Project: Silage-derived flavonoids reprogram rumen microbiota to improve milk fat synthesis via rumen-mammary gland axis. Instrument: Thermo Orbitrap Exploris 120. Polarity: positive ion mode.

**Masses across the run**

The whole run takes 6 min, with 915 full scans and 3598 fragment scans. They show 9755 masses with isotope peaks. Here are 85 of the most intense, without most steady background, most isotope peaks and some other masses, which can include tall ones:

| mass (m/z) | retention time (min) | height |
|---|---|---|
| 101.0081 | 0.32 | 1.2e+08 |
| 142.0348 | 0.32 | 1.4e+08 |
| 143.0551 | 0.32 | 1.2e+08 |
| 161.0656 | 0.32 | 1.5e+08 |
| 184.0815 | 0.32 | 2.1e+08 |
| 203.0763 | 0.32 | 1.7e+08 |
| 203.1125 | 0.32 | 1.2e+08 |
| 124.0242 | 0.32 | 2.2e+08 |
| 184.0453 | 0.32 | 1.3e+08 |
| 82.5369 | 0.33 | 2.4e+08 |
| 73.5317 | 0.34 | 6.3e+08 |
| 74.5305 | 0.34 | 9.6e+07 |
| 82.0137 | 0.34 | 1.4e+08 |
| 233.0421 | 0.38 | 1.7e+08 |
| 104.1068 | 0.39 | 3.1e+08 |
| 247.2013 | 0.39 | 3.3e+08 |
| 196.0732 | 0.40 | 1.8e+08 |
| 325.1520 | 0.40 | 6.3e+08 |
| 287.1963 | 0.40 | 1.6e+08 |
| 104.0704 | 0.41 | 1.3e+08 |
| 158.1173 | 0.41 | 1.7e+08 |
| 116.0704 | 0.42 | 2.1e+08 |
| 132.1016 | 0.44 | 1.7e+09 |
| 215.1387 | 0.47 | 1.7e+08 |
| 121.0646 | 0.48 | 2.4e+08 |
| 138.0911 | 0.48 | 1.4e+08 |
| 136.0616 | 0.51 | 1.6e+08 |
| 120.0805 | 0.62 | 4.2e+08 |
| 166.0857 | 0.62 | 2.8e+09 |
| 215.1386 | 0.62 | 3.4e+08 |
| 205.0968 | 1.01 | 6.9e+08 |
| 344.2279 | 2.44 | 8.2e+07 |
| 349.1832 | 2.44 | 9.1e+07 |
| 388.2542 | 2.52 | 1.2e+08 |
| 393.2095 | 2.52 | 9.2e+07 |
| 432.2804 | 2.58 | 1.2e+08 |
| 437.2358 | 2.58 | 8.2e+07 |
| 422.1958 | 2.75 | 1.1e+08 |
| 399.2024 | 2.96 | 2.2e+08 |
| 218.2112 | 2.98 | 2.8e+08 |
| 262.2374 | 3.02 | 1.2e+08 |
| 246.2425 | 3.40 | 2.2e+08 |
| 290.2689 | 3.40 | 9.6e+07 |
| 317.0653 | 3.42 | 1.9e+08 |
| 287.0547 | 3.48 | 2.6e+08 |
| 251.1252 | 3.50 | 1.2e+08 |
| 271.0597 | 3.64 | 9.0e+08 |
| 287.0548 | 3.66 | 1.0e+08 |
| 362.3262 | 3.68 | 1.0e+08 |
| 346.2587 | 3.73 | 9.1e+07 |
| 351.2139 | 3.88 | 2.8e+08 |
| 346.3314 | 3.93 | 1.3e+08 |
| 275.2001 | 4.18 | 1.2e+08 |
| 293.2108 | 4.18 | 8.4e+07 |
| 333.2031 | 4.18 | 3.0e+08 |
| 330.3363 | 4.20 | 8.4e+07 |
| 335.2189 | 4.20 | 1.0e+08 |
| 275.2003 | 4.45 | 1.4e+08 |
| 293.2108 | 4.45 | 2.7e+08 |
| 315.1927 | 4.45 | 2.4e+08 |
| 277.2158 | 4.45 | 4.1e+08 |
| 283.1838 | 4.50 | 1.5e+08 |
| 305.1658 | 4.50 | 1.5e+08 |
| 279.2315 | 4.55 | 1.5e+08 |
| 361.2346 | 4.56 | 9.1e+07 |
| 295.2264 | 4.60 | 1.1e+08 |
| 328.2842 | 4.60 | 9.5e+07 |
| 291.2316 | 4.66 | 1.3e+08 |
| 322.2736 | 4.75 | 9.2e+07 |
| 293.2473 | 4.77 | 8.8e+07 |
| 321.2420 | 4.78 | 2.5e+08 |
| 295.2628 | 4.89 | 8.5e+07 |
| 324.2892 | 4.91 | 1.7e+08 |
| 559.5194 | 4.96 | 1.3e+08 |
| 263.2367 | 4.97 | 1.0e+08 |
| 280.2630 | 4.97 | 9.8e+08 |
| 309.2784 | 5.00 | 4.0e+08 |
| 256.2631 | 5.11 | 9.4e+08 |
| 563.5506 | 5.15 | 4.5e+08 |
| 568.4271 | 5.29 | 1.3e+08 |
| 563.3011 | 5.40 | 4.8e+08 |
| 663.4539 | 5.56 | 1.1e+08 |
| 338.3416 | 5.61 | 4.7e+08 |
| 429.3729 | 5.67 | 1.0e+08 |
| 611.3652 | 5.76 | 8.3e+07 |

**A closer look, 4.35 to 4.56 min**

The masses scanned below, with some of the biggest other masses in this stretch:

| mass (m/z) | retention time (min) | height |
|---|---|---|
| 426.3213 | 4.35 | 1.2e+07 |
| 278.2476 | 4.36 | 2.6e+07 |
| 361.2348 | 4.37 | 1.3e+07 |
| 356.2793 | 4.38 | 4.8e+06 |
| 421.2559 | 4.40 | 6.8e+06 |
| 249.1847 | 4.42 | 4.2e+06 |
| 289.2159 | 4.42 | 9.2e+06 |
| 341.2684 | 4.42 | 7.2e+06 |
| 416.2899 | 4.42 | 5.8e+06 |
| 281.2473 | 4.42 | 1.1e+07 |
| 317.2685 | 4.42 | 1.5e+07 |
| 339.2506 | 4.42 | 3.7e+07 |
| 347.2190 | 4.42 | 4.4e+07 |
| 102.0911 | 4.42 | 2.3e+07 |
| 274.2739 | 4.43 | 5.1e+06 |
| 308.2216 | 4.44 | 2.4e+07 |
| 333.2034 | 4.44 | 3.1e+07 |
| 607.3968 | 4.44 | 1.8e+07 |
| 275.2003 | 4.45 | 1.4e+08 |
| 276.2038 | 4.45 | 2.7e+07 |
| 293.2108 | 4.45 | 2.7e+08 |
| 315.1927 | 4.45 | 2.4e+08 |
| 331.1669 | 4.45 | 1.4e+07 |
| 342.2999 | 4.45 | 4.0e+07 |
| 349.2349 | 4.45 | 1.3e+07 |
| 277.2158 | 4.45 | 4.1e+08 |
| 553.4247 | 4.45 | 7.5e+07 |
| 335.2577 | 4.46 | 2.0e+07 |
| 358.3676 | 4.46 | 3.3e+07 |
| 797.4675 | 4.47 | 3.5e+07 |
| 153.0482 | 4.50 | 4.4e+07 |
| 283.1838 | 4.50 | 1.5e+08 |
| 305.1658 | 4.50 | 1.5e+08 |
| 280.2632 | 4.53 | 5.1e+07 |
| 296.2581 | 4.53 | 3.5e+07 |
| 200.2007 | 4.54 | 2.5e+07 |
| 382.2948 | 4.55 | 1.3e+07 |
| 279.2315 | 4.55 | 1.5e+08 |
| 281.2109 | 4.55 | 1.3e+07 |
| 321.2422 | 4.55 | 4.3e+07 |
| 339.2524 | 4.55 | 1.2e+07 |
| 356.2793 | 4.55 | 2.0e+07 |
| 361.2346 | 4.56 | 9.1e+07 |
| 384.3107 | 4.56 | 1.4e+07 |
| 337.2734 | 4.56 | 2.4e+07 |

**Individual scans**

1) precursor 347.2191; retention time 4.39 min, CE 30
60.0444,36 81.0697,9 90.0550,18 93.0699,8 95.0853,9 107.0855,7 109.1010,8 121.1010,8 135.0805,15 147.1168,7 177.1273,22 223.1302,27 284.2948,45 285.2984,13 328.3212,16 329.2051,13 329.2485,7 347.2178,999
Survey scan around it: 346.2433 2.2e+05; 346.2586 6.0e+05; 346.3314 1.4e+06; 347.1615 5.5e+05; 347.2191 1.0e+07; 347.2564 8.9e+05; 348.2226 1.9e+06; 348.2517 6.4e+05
Composition C19H32NaO4+; not identified further. Another ion of the same compound would help confirm this. Estimated probability 0.94.
Peaks: 81.0697 = C6H9+; 93.0699 = C7H9+; 95.0853 = C7H11+; 107.0855 = C8H11+; 109.1010 = C8H13+; 121.1010 = C9H13+; 135.0805 = C9H11O+; 147.1168 = C11H15+; 177.1273 = C12H17O+; 223.1302 = C11H20NaO3+; 347.2178 = C19H32NaO4+ precursor

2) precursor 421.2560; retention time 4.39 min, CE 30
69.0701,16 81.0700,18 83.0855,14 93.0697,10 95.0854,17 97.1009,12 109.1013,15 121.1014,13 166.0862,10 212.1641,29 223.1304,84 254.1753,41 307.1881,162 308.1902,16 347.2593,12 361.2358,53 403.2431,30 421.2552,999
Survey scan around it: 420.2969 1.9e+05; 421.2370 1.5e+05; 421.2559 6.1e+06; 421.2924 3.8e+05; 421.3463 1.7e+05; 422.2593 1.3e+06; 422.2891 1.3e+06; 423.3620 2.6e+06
Likely formula C22H38O6 ([M+Na]+, ion C22H38NaO6+). This scan alone may not settle the call. Estimated probability 0.92.
Peaks: 69.0701 = C5H9+; 81.0700 = C6H9+; 83.0855 = C6H11+; 93.0697 = C7H9+; 95.0854 = C7H11+; 97.1009 = C7H13+; 109.1013 = C8H13+; 121.1014 = C9H13+; 223.1304 = C11H20NaO3+; 307.1881 = C16H28NaO4+; 347.2593 = C22H35O3+; 361.2358 = C20H34NaO4+ (loss of C2H4O2); 421.2552 = C22H38NaO6+ precursor

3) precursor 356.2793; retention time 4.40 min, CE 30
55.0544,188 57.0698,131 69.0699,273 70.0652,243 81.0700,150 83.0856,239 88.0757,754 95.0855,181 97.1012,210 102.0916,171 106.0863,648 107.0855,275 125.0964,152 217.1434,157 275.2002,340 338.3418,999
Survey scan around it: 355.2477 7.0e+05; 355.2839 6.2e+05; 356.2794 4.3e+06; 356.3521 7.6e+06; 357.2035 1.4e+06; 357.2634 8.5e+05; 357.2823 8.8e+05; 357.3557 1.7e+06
Best ion formula, uncertain: C20H38NO4+. Estimated probability 0.76. The spectrum may be mixed.
Peaks: 55.0544 = C4H7+; 57.0698 = C4H9+; 69.0699 = C5H9+; 81.0700 = C6H9+; 83.0856 = C6H11+; 95.0855 = C7H11+; 97.1012 = C7H13+; 107.0855 = C8H11+; 125.0964 = C8H13O+; 217.1434 = C11H21O4+; 275.2002 = C18H27O2+

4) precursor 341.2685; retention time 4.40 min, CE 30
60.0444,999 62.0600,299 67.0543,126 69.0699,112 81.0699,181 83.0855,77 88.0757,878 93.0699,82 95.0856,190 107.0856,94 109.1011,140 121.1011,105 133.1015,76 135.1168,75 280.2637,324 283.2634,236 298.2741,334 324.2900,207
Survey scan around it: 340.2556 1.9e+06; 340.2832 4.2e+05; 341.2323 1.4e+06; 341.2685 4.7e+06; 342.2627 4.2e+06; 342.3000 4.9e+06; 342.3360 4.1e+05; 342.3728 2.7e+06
Likely formula C20H36O4 ([M+H]+, ion C20H37O4+). Much of the strong signal is not assigned to this ion.

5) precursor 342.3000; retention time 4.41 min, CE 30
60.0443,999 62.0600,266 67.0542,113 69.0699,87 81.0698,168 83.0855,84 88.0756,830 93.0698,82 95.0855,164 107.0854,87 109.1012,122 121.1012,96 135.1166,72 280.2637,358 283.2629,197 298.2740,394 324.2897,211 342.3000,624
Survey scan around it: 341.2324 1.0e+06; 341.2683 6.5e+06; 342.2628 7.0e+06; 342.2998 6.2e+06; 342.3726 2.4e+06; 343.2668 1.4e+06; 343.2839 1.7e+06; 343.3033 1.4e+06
Best ion formula, uncertain: C20H40NO3+. Estimated probability 0.81. The spectrum may be mixed.
Peaks: 60.0443 = C2H6NO+; 62.0600 = C2H8NO+; 67.0542 = C5H7+; 69.0699 = C5H9+; 81.0698 = C6H9+; 83.0855 = C6H11+; 88.0756 = C4H10NO+; 93.0698 = C7H9+; 95.0855 = C7H11+; 107.0854 = C8H11+; 109.1012 = C8H13+; 121.1012 = C9H13+; 135.1166 = C10H15+; 280.2637 = C18H34NO+ (loss of C2H6O2); 283.2629 = C18H35O2+ (loss of C2H5NO); 298.2740 = C18H36NO2+ (loss of C2H4O); 324.2897 = C20H38NO2+ (loss of H2O); 342.3000 = C20H40NO3+ precursor

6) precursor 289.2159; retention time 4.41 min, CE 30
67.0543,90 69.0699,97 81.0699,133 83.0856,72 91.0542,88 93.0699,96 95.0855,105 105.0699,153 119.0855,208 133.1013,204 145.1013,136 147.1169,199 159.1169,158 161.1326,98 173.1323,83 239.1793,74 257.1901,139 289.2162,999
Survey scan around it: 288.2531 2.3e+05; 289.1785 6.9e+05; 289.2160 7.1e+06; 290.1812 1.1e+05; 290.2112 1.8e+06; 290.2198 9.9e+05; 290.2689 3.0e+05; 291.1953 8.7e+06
Composition C19H29O2+; not identified further. Estimated probability 1.00.
Peaks: 67.0543 = C5H7+; 69.0699 = C5H9+; 81.0699 = C6H9+; 83.0856 = C6H11+; 91.0542 = C7H7+; 93.0699 = C7H9+; 95.0855 = C7H11+; 105.0699 = C8H9+; 119.0855 = C9H11+; 133.1013 = C10H13+; 145.1013 = C11H13+; 147.1169 = C11H15+; 159.1169 = C12H15+; 161.1326 = C12H17+; 173.1323 = C13H17+; 239.1793 = C18H23+; 257.1901 = C18H25O+ (loss of CH4O); 289.2162 = C19H29O2+ precursor

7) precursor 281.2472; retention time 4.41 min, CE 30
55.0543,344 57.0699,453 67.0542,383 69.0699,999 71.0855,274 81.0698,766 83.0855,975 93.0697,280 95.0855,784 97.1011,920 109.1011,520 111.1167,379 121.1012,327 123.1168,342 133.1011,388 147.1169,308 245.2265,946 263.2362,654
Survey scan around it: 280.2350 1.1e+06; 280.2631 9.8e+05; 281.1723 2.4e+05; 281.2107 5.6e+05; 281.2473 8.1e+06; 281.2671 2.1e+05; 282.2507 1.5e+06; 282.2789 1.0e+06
Composition C18H33O2+; not identified further. Estimated probability 1.00.
Peaks: 55.0543 = C4H7+; 57.0699 = C4H9+; 67.0542 = C5H7+; 69.0699 = C5H9+; 71.0855 = C5H11+; 81.0698 = C6H9+; 83.0855 = C6H11+; 93.0697 = C7H9+; 95.0855 = C7H11+; 97.1011 = C7H13+; 109.1011 = C8H13+; 111.1167 = C8H15+; 121.1012 = C9H13+; 123.1168 = C9H15+; 133.1011 = C10H13+; 147.1169 = C11H15+; 245.2265 = C18H29+ (loss of 2 H2O); 263.2362 = C18H31O+ (loss of H2O)

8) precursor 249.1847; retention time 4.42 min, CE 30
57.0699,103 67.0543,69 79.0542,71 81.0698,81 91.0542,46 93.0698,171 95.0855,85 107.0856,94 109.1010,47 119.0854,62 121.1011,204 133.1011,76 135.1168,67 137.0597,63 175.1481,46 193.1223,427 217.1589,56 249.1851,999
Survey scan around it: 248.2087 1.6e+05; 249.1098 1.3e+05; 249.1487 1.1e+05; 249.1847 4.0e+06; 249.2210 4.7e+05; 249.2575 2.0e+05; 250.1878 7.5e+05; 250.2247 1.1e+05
Composition C16H25O2+; not identified further. Estimated probability 1.00.
Peaks: 57.0699 = C4H9+; 67.0543 = C5H7+; 79.0542 = C6H7+; 81.0698 = C6H9+; 91.0542 = C7H7+; 93.0698 = C7H9+; 95.0855 = C7H11+; 107.0856 = C8H11+; 109.1010 = C8H13+; 119.0854 = C9H11+; 121.1011 = C9H13+; 133.1011 = C10H13+; 135.1168 = C10H15+; 137.0597 = C8H9O2+; 175.1481 = C13H19+ (loss of C3H6O2); 193.1223 = C12H17O2+ (loss of C4H8); 217.1589 = C15H21O+ (loss of CH4O); 249.1851 = C16H25O2+ precursor

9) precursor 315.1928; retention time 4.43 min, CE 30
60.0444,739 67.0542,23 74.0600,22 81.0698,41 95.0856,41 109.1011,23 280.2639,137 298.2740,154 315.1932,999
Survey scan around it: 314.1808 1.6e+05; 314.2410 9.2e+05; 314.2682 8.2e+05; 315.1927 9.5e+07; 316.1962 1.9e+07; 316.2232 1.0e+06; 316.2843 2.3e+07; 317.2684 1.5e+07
Best ion formula, uncertain: C18H28NaO3+. Another ion of the same compound would help confirm this. Much of the strong signal is not assigned to this ion.

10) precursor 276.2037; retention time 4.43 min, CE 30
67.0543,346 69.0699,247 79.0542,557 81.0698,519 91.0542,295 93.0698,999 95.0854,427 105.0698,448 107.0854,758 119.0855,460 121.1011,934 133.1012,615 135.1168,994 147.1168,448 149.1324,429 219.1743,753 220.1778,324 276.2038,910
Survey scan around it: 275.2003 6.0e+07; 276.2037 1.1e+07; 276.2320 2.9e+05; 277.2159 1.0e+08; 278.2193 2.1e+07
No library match. Formula: undetermined. By mass alone: 149.1324 C11H17+, 135.1168 C10H15+, 121.1011 C9H13+, 107.0854 C8H11+, 95.0854 C7H11+, 93.0698 C7H9+, 81.0698 C6H9+, 79.0542 C6H7+, 69.0699 C5H9+, 67.0543 C5H7+.

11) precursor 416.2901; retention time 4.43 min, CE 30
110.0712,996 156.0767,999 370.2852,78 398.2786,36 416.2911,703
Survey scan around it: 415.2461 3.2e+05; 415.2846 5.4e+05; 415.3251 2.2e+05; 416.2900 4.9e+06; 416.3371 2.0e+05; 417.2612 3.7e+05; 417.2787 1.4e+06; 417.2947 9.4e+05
Likely formula C24H37N3O3 ([M+H]+, ion C24H38N3O3+). Estimated probability 0.98.
Peaks: 110.0712 = C5H8N3+; 156.0767 = C6H10N3O2+; 370.2852 = C23H36N3O+ (loss of CH2O2); 416.2911 = C24H38N3O3+ precursor

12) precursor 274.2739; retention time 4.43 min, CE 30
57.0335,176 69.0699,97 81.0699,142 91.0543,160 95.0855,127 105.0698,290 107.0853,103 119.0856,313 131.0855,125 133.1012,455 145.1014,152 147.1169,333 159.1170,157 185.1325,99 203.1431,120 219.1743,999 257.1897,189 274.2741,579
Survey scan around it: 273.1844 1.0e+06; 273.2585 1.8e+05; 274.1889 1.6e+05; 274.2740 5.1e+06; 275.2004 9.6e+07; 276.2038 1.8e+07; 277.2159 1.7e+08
Composition C16H36NO2+; not identified further.

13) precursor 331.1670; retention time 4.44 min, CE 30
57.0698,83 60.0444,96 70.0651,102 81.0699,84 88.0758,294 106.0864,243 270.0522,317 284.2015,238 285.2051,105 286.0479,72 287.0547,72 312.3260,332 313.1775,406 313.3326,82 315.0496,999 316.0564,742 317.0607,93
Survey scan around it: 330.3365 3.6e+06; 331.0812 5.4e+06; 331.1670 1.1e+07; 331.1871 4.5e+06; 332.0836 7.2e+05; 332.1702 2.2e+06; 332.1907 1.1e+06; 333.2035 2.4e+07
Comes out with scan 9, and the two masses fit one molecule, C18H28O3, as [M+Na]+ there and [M+K]+ here. From this scan alone: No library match. Formula: undetermined. By mass alone: 106.0864 C4H12NO2+, 88.0758 C4H10NO+, 81.0699 C6H9+, 70.0651 C4H8N+, 60.0444 C2H6NO+, 57.0698 C4H9+.

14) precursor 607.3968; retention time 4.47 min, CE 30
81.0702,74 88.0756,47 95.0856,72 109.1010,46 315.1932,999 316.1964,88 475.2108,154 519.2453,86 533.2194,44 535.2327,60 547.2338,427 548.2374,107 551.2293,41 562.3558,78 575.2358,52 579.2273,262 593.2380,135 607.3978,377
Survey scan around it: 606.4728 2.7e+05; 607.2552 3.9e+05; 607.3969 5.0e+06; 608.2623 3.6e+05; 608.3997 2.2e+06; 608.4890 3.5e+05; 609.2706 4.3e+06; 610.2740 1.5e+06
Appears at about the same time as scan 9, and the two masses fit one molecule, C18H28O3, as [M+Na]+ there and [2M+Na]+ here. Without that clue: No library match. Formula: undetermined. By mass alone: 95.0856 C7H11+, 81.0702 C6H9+.

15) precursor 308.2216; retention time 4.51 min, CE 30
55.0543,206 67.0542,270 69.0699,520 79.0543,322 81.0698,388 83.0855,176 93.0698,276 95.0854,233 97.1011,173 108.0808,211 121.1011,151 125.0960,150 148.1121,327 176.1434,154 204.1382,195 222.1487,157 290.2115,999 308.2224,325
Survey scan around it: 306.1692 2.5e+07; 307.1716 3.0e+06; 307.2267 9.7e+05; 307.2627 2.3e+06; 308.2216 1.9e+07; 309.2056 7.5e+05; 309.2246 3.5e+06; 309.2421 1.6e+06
Composition C18H30NO3+; not identified further. Estimated probability 1.00.
Peaks: 55.0543 = C4H7+; 67.0542 = C5H7+; 69.0699 = C5H9+; 79.0543 = C6H7+; 81.0698 = C6H9+; 83.0855 = C6H11+; 93.0698 = C7H9+; 95.0854 = C7H11+; 97.1011 = C7H13+; 108.0808 = C7H10N+; 121.1011 = C9H13+; 125.0960 = C8H13O+; 148.1121 = C10H14N+; 176.1434 = C12H18N+; 204.1382 = C13H18NO+; 222.1487 = C13H20NO2+ (loss of C5H10O); 290.2115 = C18H28NO2+ (loss of H2O); 308.2224 = C18H30NO3+ precursor

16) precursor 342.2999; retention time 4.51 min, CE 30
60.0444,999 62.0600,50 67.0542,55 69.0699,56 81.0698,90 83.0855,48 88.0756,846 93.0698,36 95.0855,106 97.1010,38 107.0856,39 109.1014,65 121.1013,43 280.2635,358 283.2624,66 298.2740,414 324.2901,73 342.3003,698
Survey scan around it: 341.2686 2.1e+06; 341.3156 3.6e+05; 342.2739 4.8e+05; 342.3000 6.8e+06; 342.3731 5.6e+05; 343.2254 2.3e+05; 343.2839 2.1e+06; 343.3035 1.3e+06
Best ion formula, uncertain: C20H40NO3+. Estimated probability 0.81.
Peaks: 60.0444 = C2H6NO+; 62.0600 = C2H8NO+; 67.0542 = C5H7+; 69.0699 = C5H9+; 81.0698 = C6H9+; 83.0855 = C6H11+; 88.0756 = C4H10NO+; 95.0855 = C7H11+; 109.1014 = C8H13+; 121.1013 = C9H13+; 280.2635 = C18H34NO+ (loss of C2H6O2); 283.2624 = C18H35O2+ (loss of C2H5NO); 298.2740 = C18H36NO2+ (loss of C2H4O); 324.2901 = C20H38NO2+ (loss of H2O); 342.3003 = C20H40NO3+ precursor

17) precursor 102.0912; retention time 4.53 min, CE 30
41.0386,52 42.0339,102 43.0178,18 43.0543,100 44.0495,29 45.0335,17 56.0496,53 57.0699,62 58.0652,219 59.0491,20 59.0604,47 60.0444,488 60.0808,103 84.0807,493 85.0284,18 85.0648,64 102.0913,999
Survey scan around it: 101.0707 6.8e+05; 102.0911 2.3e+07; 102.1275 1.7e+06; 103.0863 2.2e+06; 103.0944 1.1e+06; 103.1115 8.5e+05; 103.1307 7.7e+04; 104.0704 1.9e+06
Composition C5H12NO+; not identified further. May be an in-source fragment. Estimated probability 1.00.
Peaks: 41.0386 = C3H5+ (loss of C2H7NO); 42.0339 = C2H4N+ (loss of C3H8O); 43.0543 = C3H7+ (loss of C2H5NO); 44.0495 = C2H6N+ (loss of C3H6O); 56.0496 = C3H6N+ (loss of C2H6O); 57.0699 = C4H9+ (loss of CH3NO); 58.0652 = C3H8N+ (loss of C2H4O); 59.0491 = C3H7O+ (loss of C2H5N); 60.0444 = C2H6NO+ (loss of C3H6); 60.0808 = C3H10N+ (loss of C2H2O); 84.0807 = C5H10N+ (loss of H2O); 85.0648 = C5H9O+ (loss of NH3); 102.0913 = C5H12NO+ precursor

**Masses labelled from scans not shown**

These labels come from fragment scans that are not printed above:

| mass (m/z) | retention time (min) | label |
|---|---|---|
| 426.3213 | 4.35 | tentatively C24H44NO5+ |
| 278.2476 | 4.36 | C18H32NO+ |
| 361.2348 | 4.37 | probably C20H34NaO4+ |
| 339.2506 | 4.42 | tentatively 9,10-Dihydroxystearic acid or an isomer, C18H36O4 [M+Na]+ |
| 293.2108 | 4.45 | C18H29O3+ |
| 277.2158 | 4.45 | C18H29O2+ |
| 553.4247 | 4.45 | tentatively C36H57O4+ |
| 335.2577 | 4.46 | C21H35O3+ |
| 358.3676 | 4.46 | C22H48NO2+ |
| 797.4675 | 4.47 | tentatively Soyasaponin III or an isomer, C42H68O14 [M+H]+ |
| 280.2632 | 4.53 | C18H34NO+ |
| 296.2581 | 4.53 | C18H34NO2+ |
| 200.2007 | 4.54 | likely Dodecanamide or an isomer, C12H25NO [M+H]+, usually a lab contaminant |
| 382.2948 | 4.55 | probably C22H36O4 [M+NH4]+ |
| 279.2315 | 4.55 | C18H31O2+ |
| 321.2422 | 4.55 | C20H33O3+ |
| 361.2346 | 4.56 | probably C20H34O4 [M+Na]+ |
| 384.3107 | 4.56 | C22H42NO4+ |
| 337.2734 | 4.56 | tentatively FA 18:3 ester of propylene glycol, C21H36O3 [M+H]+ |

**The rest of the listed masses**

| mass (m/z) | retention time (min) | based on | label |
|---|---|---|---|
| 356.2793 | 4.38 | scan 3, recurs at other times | tentatively C20H38NO4+ (the spectrum may be mixed) (perhaps background, or a peak's tail) |
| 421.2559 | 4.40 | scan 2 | probably C22H38O6 [M+Na]+ |
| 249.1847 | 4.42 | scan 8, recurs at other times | C16H25O2+ (perhaps background, or a peak's tail) |
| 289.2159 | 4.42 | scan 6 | C19H29O2+ |
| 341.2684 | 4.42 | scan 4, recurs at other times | probably C20H36O4 [M+H]+ (the spectrum may be mixed) (perhaps background, or a peak's tail) |
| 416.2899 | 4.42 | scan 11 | probably C24H37N3O3 [M+H]+ |
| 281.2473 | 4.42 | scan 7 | C18H33O2+ |
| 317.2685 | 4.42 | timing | probably [M+H]+ of the molecule that gives 339.2506 (tentatively 9,10-Dihydroxystearic acid or an isomer) |
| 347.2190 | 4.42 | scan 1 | probably C19H32NaO4+ |
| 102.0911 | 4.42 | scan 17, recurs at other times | C5H12NO+ (perhaps background, or a peak's tail) |
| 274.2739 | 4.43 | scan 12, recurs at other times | probably C16H36NO2+ (perhaps background, or a peak's tail) |
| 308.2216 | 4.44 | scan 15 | C18H30NO3+ |
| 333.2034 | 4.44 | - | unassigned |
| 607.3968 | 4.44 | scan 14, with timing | probably [2M+Na]+ of the molecule that gives 293.2108 (C18H28O3) |
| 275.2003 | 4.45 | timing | probably [M+H-H2O]+ of the molecule that gives 293.2108 (C18H28O3) |
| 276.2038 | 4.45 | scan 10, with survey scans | probably an isotope peak of 275.2003 |
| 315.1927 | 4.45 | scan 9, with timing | probably [M+Na]+ of the molecule that gives 293.2108 (C18H28O3) |
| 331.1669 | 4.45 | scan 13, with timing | probably [M+K]+ of the molecule that gives 293.2108 (C18H28O3) |
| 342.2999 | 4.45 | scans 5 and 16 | tentatively C20H40NO3+ (the spectrum may be mixed) |
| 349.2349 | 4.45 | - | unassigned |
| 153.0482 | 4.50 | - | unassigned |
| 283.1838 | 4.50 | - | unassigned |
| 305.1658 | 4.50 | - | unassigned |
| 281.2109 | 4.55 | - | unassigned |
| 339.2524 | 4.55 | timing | probably [M+H]+ of the molecule that gives 361.2346 (C20H34O4) |
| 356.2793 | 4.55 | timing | probably [M+NH4]+ of the molecule that gives 361.2346 (C20H34O4) |

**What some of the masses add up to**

- At 4.42 min, 2 masses probably come from one molecule, tentatively 9,10-Dihydroxystearic acid or an isomer (C18H36O4): 339.2506 [M+Na]+ and 317.2685 [M+H]+.
- At 4.45 min, 5 masses probably come from one molecule, C18H28O3: 293.2108 [M+H]+, 315.1927 [M+Na]+, 331.1669 [M+K]+, 275.2003 [M+H-H2O]+ and 607.3968 [2M+Na]+.
- At 4.56 min, 3 masses probably come from one molecule, C20H34O4: 361.2346 [M+Na]+, 339.2524 [M+H]+ and 356.2793 [M+NH4]+.